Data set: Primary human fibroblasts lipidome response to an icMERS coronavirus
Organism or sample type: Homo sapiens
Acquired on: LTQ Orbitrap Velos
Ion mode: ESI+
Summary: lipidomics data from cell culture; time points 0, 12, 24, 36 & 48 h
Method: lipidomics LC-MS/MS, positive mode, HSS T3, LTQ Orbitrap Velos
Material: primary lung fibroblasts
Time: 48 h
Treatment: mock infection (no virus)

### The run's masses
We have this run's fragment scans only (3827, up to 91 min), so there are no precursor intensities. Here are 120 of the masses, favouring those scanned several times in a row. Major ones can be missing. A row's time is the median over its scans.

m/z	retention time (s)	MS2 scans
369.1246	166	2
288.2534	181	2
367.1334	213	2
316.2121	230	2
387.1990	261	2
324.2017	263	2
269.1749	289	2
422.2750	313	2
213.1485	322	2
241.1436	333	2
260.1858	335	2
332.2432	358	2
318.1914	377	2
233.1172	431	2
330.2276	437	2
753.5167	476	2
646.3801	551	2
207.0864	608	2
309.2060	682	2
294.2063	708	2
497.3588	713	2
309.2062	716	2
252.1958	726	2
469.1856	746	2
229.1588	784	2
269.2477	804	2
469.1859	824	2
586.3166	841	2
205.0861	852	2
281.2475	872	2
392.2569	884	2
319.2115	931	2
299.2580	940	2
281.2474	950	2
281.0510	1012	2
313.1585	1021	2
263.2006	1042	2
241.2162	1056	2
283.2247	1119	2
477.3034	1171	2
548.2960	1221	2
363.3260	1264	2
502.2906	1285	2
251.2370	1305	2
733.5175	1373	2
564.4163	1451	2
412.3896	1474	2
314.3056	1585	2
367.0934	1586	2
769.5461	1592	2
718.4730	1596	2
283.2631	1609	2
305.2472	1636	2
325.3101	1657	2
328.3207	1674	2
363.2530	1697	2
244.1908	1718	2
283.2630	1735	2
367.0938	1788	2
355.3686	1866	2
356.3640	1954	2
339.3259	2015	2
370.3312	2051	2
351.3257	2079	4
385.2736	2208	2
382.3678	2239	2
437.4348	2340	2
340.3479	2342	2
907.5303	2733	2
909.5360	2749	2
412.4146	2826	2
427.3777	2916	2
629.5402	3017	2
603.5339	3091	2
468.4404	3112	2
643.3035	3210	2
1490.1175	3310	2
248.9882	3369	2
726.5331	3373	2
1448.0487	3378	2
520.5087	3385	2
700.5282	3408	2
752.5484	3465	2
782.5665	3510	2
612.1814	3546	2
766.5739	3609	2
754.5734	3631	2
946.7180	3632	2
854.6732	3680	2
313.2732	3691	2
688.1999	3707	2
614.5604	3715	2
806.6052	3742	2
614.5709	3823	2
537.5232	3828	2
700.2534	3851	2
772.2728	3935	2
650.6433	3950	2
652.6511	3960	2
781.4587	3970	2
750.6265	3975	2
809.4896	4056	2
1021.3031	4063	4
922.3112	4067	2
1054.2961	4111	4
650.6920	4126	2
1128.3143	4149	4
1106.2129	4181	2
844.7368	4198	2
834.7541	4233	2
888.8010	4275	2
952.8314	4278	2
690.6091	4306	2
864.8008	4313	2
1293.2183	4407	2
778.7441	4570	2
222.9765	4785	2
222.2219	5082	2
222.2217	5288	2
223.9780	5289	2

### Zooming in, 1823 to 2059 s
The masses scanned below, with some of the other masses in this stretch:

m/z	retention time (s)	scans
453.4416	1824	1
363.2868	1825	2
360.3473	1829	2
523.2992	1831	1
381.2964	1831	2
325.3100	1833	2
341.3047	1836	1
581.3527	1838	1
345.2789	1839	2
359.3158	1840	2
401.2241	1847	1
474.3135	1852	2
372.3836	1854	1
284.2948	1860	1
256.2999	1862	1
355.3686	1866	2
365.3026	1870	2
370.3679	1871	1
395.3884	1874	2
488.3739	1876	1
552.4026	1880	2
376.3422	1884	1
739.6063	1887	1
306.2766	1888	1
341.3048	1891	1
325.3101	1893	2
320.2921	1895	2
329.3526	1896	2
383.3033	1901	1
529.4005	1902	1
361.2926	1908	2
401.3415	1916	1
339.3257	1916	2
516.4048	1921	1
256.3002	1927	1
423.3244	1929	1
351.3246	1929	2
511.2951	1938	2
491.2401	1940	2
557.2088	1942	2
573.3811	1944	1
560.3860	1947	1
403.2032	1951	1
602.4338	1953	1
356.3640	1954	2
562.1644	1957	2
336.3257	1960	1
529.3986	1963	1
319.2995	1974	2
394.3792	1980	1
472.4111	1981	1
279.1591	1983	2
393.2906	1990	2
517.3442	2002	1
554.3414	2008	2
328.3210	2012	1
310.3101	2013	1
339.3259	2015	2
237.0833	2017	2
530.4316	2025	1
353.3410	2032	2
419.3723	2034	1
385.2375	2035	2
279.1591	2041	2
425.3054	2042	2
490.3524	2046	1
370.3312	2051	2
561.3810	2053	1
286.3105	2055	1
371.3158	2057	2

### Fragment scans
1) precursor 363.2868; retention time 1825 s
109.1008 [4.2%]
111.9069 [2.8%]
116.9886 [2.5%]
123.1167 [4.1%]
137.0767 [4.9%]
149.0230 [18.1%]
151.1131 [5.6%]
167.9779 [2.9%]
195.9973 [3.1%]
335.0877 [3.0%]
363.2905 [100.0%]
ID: Small ions: 123.1167 C9H15+, 109.1008 C8H13+.

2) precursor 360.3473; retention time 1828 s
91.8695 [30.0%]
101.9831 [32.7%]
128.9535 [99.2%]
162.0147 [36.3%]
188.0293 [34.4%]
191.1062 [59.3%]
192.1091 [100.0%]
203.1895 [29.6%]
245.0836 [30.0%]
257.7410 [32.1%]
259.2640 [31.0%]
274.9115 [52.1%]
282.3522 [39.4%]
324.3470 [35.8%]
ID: Ion formula probably C21H46NO3+. A better scan would help confirm this.

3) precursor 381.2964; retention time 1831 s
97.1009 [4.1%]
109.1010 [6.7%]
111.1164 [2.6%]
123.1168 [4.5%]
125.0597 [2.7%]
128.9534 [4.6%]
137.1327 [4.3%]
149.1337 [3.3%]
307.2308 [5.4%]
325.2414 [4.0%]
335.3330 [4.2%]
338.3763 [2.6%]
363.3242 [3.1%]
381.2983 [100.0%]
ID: Ion formula probably C21H42NaO4+. A better scan would help confirm this.

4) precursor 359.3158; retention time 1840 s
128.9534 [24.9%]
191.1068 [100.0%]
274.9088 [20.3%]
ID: The ion is C21H43O4+. A better scan would help confirm this.

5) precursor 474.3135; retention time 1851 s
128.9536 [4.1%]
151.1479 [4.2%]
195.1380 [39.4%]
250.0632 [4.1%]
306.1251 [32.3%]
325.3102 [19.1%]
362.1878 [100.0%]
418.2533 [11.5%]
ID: Ranked ion formulas (unconfirmed): C28H45NO3P+ 0.14.

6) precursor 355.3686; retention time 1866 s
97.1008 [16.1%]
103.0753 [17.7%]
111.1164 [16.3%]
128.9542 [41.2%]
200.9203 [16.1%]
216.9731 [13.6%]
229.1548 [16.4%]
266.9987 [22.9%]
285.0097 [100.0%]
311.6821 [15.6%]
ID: Likely siloxane background ion. Estimated probability 0.95.

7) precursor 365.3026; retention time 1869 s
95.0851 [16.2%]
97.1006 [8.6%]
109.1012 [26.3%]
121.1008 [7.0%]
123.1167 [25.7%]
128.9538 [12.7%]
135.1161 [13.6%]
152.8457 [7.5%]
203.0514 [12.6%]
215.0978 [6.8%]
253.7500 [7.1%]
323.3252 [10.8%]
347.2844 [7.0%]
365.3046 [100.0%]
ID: Small ions: 135.1161 C10H15+, 123.1167 C9H15+, 121.1008 C9H13+, 109.1012 C8H13+, 97.1006 C7H13+, 95.0851 C7H11+.

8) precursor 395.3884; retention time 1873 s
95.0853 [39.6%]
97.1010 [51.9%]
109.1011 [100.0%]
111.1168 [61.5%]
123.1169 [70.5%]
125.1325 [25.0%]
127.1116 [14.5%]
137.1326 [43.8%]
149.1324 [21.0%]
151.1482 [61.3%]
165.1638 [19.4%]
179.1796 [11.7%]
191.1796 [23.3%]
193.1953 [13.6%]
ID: Ion C26H51O2+, likely [M+H]+ of C26H50O2; structure open. Estimated probability 0.80.
Peaks:
  95.0853: C7H11+
  97.1010: C7H13+
  109.1011: C8H13+
  111.1168: C8H15+
  123.1169: C9H15+
  125.1325: C9H17+
  127.1116: C8H15O+
  137.1326: C10H17+
  149.1324: C11H17+
  151.1482: C11H19+
  165.1638: C12H21+
  179.1796: C13H23+
  191.1796: C14H23+
  193.1953: C14H25+

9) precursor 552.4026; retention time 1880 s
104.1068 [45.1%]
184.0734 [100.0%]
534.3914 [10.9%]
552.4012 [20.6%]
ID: LPC 20:0, C28H58NO7P, [M+H]+; lysophosphatidylcholine by its class-specific fragments.
Peaks:
  104.1068: C5H14NO+
  184.0734: C5H15NO4P+
  534.3914: C28H57NO6P+ (H2O lost)
  552.4012: precursor

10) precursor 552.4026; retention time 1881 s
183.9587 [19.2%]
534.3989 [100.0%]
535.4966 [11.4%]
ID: The ion is C28H59NO7P+. A better scan would help confirm this.

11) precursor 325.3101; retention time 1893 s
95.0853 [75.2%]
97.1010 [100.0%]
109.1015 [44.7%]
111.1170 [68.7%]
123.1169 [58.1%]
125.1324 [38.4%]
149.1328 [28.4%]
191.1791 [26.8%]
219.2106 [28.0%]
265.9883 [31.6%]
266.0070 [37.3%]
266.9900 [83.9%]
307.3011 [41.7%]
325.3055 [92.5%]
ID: Ion C21H41O2+, likely [M+H]+ of C21H40O2; structure open. Estimated probability 0.71.
Peaks:
  95.0853: C7H11+
  97.1010: C7H13+
  109.1015: C8H13+
  111.1170: C8H15+
  123.1169: C9H15+
  125.1324: C9H17+
  149.1328: C11H17+

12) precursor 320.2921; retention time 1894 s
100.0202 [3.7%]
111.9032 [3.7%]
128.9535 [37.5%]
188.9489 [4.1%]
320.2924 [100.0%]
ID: The ion is C19H39NNaO+. Another ion of the same compound would help confirm this.

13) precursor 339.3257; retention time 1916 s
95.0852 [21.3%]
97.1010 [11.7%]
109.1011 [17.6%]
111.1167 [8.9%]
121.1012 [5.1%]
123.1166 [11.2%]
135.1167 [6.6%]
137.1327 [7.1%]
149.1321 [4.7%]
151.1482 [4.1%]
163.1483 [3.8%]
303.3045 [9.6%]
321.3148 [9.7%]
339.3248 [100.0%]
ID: Ion C22H43O2+, likely [M+H]+ of C22H42O2; structure open. Estimated probability 0.93.
Peaks:
  95.0852: C7H11+
  97.1010: C7H13+
  109.1011: C8H13+
  111.1167: C8H15+
  121.1012: C9H13+
  123.1166: C9H15+
  135.1167: C10H15+
  137.1327: C10H17+
  149.1321: C11H17+
  151.1482: C11H19+ (C11H24O2 lost)
  163.1483: C12H19+
  303.3045: C22H39+ (2 H2O lost)
  321.3148: C22H41O+ (H2O lost)
  339.3248: precursor

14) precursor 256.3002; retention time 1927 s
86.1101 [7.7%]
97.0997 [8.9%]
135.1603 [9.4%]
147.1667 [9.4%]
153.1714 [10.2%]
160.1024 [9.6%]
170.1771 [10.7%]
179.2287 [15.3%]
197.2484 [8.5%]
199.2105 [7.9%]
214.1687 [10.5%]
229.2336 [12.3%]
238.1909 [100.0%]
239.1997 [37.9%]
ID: Ion formula probably C17H38N+. Much of the strong signal is not assigned to this ion.

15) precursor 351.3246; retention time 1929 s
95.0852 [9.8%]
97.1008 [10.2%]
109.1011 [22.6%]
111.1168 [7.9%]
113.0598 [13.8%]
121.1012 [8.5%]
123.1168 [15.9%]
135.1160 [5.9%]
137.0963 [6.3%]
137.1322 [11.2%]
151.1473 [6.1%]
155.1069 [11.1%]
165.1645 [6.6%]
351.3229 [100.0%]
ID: Ranked ion formulas (unconfirmed): C23H43O2+ 0.77. If C23H43O2+: fragments: 165.1645 C12H21+, 155.1069 C9H15O2+, 151.1473 C11H19+, 137.1322 C10H17+, 137.0963 C9H13O+, 135.1160 C10H15+, 123.1168 C9H15+, 121.1012 C9H13+, 113.0598 C6H9O2+, 111.1168 C8H15+, 109.1011 C8H13+, 97.1008 C7H13+, 95.0852 C7H11+.

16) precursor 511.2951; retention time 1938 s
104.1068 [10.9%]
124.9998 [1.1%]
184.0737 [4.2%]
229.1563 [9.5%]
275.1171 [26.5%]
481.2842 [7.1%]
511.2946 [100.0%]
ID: Ion C29H45NaO4P+, likely [M+Na]+ of C29H45O4P; structure open. Another ion of the same compound would help confirm this. Estimated probability 0.83.
Peaks:
  229.1563: C14H22NaO+
  481.2842: C28H43NaO3P+ (CH2O lost)
  511.2946: precursor

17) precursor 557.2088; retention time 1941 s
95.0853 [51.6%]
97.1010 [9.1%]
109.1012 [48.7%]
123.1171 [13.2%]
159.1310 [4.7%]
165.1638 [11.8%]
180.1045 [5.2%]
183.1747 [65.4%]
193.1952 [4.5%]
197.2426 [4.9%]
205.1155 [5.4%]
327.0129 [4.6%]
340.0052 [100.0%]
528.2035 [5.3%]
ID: Small ions: 165.1638 C12H21+, 123.1171 C9H15+, 109.1012 C8H13+, 97.1010 C7H13+, 95.0853 C7H11+.

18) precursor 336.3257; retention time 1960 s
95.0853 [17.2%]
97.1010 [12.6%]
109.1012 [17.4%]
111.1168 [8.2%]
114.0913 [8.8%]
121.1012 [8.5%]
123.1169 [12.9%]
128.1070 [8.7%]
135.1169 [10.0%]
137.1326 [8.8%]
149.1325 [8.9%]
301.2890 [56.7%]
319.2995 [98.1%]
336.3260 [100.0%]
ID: The ion is C22H42NO+. Estimated probability 0.99.
Peaks:
  95.0853: C7H11+
  97.1010: C7H13+
  109.1012: C8H13+
  111.1168: C8H15+
  114.0913: C6H12NO+
  121.1012: C9H13+
  123.1169: C9H15+
  128.1070: C7H14NO+
  135.1169: C10H15+
  137.1326: C10H17+ (C12H25NO lost)
  149.1325: C11H17+ (C11H25NO lost)
  301.2890: C22H37+ (H2O + NH3 lost)
  319.2995: C22H39O+ (NH3 lost)
  336.3260: precursor

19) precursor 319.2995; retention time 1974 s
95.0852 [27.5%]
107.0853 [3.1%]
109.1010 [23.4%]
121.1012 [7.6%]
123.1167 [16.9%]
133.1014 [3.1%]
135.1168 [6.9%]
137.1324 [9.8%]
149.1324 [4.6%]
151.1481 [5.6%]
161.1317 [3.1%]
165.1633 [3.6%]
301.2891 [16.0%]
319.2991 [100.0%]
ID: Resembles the [M+H-H2O]+ spectrum of FA 18:2 (m/z 263.2369); the precursor differs by +C4H8. (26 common, 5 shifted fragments) Ion formula C22H39O+. Likely change: C4H8 more (longer chain). Treat the relationship as a lead only.
Peaks:
  95.0852: C7H11+
  107.0853: C8H11+
  109.1010: C8H13+
  121.1012: C9H13+ (C13H26O lost)
  123.1167: C9H15+ (C13H24O lost)
  133.1014: C10H13+ (C12H26O lost)
  135.1168: C10H15+ (C12H24O lost)
  137.1324: C10H17+ (C12H22O lost)
  149.1324: C11H17+ (C11H22O lost)
  151.1481: C11H19+ (C11H20O lost)
  161.1317: C12H17+ (C10H22O lost)
  165.1633: C12H21+ (C10H18O lost)
  301.2891: C22H37+ (H2O lost)
  319.2991: precursor

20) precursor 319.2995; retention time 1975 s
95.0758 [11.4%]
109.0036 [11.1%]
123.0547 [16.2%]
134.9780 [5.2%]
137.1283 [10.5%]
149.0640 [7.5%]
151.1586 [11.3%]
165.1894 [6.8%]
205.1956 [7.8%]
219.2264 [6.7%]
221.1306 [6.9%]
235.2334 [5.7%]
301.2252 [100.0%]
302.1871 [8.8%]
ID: The ion is C22H39O+. A better scan would help confirm this. Much of the strong signal is not assigned to this ion.

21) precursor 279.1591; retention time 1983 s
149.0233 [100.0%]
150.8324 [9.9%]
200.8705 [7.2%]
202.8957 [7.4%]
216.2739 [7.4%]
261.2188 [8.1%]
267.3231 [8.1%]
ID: Ion C16H23O4+, likely [M+H]+ of C16H22O4; structure open. Estimated probability 0.84. Likely class: Benzene and substituted derivatives.
Peaks:
  149.0233: C8H5O3+ (C8H18O lost)

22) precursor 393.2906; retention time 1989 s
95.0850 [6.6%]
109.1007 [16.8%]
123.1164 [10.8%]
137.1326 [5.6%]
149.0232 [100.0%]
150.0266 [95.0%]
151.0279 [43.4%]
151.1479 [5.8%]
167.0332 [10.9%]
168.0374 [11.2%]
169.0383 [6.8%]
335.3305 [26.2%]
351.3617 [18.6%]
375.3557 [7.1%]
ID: Small ions: 151.1479 C11H19+, 137.1326 C10H17+, 123.1164 C9H15+, 109.1007 C8H13+, 95.0850 C7H11+.

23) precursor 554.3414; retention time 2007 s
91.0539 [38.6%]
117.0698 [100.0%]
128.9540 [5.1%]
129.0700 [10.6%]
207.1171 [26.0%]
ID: Small ions: 129.0700 C10H9+, 117.0698 C9H9+, 91.0539 C7H7+. Commonly read as 91.0539 (benzyl or tropylium), though other structures fit.

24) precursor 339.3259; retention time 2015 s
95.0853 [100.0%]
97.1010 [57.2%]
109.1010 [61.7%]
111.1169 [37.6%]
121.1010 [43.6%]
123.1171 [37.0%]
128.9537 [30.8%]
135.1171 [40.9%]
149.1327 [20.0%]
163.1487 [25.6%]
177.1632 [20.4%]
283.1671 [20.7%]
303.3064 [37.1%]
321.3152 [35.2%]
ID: Ranked ion formulas (unconfirmed): C22H43O2+ 0.96. Top candidate: [M+H]+ of C22H42O2. If C22H43O2+: assigned ions: 321.3152 C22H41O+, 177.1632 C13H21+, 163.1487 C12H19+, 149.1327 C11H17+, 135.1171 C10H15+, 123.1171 C9H15+, 121.1010 C9H13+, 111.1169 C8H15+, 109.1010 C8H13+, 97.1010 C7H13+, 95.0853 C7H11+. Losses from the precursor: H2O to 321.3152.

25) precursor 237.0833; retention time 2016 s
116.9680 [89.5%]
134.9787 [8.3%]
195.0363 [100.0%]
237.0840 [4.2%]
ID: Likely inorganic or metal-containing ion. Estimated probability 0.93.

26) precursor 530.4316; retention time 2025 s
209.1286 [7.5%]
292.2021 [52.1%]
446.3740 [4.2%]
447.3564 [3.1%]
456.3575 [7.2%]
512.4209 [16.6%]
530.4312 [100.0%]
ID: Ion C32H56N3O3+, likely [M+H]+ of C32H55N3O3; structure open. Estimated probability 0.83.
Structure candidates for C32H55N3O3 [M+H]+, most likely first:
  CCCCCCCCCCCCCCCC(=O)Nc1cc(NC(=O)C(C)(C)C)cc(NC(=O)C(C)(C)C)c1 (in silico) (0.17)
  not listed (0.83)
Peaks:
  209.1286: C11H17N2O2+
  292.2021: C16H26N3O2+
  446.3740: C27H48N3O2+ (C5H8O lost)
  447.3564: C27H47N2O3+ (C5H9N lost)
  456.3575: C28H46N3O2+ (C4H10O lost)
  512.4209: C32H54N3O2+ (H2O lost)
  530.4312: precursor

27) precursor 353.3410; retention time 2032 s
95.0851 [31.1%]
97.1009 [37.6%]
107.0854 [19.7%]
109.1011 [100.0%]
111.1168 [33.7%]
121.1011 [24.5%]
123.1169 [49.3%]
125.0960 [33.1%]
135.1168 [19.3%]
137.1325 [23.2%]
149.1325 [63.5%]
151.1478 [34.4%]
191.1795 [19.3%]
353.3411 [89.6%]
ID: Ion C23H45O2+, likely [M+H]+ of C23H44O2; structure open. Estimated probability 0.89.
Peaks:
  95.0851: C7H11+
  97.1009: C7H13+
  107.0854: C8H11+
  109.1011: C8H13+
  111.1168: C8H15+
  121.1011: C9H13+
  123.1169: C9H15+
  125.0960: C8H13O+
  135.1168: C10H15+
  137.1325: C10H17+
  149.1325: C11H17+
  151.1478: C11H19+
  191.1795: C14H23+
  353.3411: precursor

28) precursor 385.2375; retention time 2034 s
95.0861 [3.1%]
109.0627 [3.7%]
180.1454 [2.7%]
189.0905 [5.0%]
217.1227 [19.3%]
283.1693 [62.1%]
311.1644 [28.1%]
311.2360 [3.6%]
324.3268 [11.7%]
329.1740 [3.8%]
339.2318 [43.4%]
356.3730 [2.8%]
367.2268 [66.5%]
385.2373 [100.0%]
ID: The ion is C24H33O4+. Estimated probability 1.00.
Peaks:
  95.0861: C7H11+
  189.0905: C12H13O2+ (C12H20O2 lost)
  217.1227: C14H17O2+ (C10H16O2 lost)
  283.1693: C19H23O2+ (C5H10O2 lost)
  311.1644: C20H23O3+ (C4H10O lost)
  311.2360: C22H31O+ (C2H2O3 lost)
  329.1740: C20H25O4+ (C4H8 lost)
  339.2318: C23H31O2+ (CH2O2 lost)
  367.2268: C24H31O3+ (H2O lost)
  385.2373: precursor

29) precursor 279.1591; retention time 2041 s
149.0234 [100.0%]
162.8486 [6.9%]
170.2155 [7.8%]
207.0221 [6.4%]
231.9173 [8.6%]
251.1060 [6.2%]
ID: Ion C16H23O4+, likely [M+H]+ of C16H22O4; structure open. Estimated probability 0.95. Likely class: Benzene and substituted derivatives.
Peaks:
  149.0234: C8H5O3+ (C8H18O lost)

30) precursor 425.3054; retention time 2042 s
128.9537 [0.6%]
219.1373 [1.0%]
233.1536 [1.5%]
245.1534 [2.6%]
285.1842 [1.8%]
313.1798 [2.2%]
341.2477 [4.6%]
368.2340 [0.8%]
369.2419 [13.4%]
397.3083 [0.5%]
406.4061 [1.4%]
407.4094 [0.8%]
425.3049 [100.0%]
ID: Ion formula probably C28H41O3+. Estimated probability 0.72.
Peaks:
  219.1373: C14H19O2+
  233.1536: C15H21O2+ (C13H20O lost)
  245.1534: C16H21O2+ (C12H20O lost)
  285.1842: C19H25O2+ (C9H16O lost)
  313.1798: C20H25O3+ (C8H16 lost)
  341.2477: C23H33O2+ (C5H8O lost)
  369.2419: C24H33O3+ (C4H8 lost)
  397.3083: C27H41O2+ (CO lost)
  425.3049: precursor

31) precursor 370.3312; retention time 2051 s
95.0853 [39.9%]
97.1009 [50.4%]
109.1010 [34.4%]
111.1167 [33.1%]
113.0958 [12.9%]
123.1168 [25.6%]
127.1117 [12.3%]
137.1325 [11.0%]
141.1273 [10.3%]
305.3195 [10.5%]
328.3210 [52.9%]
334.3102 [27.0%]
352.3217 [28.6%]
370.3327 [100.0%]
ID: Ion C22H44NO3+, likely [M+H]+ of C22H43NO3; structure open. Estimated probability 0.95.
Peaks:
  95.0853: C7H11+
  97.1009: C7H13+
  109.1010: C8H13+
  111.1167: C8H15+
  113.0958: C7H13O+
  123.1168: C9H15+
  127.1117: C8H15O+
  137.1325: C10H17+
  141.1273: C9H17O+
  328.3210: C20H42NO2+ (C2H2O lost)
  334.3102: C22H40NO+ (2 H2O lost)
  352.3217: C22H42NO2+ (H2O lost)
  370.3327: precursor

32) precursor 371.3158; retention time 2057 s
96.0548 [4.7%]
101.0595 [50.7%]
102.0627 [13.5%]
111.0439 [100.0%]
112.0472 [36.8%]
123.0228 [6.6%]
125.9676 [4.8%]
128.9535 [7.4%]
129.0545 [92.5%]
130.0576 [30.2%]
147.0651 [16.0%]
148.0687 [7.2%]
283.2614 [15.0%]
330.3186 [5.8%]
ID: Ion C22H43O4+, likely [M+H]+ of C22H42O4; structure open. Estimated probability 1.00. Likely class: Fatty Acyls.
Peaks:
  101.0595: C5H9O2+
  111.0439: C6H7O2+
  129.0545: C6H9O3+
  147.0651: C6H11O4+

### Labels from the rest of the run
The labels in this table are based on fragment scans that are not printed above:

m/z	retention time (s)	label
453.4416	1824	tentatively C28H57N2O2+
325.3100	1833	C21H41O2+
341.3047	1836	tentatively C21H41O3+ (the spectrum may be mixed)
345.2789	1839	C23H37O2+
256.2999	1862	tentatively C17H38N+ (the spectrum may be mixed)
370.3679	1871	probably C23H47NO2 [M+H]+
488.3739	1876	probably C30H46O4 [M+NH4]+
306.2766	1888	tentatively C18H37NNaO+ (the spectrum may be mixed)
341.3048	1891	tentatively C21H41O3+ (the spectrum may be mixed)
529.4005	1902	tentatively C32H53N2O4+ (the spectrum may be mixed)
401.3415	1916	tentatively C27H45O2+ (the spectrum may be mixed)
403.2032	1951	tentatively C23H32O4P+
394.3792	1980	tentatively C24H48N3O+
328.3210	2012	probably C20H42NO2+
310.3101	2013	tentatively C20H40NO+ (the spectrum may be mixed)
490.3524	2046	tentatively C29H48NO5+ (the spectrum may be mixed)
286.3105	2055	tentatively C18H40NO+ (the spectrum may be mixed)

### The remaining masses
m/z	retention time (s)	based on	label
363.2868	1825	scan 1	unassigned
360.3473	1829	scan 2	tentatively C21H46NO3+
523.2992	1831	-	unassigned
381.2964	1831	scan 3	tentatively C21H42NaO4+
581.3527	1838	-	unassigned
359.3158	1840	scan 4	probably C21H43O4+
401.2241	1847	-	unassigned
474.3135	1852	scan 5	unassigned
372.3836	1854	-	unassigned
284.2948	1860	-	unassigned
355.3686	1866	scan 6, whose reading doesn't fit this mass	unassigned
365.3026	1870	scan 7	unassigned
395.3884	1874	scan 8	probably C26H50O2 [M+H]+
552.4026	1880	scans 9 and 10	LPC 20:0, C28H58NO7P [M+H]+
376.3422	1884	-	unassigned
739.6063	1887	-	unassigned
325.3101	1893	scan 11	probably C21H40O2 [M+H]+
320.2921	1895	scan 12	probably C19H39NNaO+
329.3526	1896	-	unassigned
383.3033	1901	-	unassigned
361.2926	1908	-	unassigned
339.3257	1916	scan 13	probably C22H42O2 [M+H]+
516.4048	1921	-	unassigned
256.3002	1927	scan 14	tentatively C17H38N+ (the spectrum may be mixed)
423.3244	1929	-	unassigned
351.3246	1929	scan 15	unassigned
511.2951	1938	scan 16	probably C29H45O4P [M+Na]+
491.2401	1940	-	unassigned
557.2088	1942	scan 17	unassigned
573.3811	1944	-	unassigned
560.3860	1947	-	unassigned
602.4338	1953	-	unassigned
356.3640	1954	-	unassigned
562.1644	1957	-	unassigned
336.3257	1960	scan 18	C22H42NO+
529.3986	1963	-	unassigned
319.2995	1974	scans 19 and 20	C22H39O+
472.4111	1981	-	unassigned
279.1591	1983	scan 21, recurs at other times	probably C16H22O4 [M+H]+ (perhaps background, or a peak's tail)
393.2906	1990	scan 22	unassigned
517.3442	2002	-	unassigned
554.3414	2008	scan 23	unassigned
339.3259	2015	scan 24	unassigned
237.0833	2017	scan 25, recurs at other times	probably an inorganic or metal-containing ion (perhaps background, or a peak's tail)
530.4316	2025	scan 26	probably C32H55N3O3 [M+H]+
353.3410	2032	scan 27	probably C23H44O2 [M+H]+
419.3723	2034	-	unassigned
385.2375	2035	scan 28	C24H33O4+
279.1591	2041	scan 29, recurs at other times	probably C16H22O4 [M+H]+ (perhaps background, or a peak's tail)
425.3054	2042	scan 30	tentatively C28H41O3+
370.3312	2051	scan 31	probably C22H43NO3 [M+H]+
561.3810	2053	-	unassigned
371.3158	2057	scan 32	probably C22H42O4 [M+H]+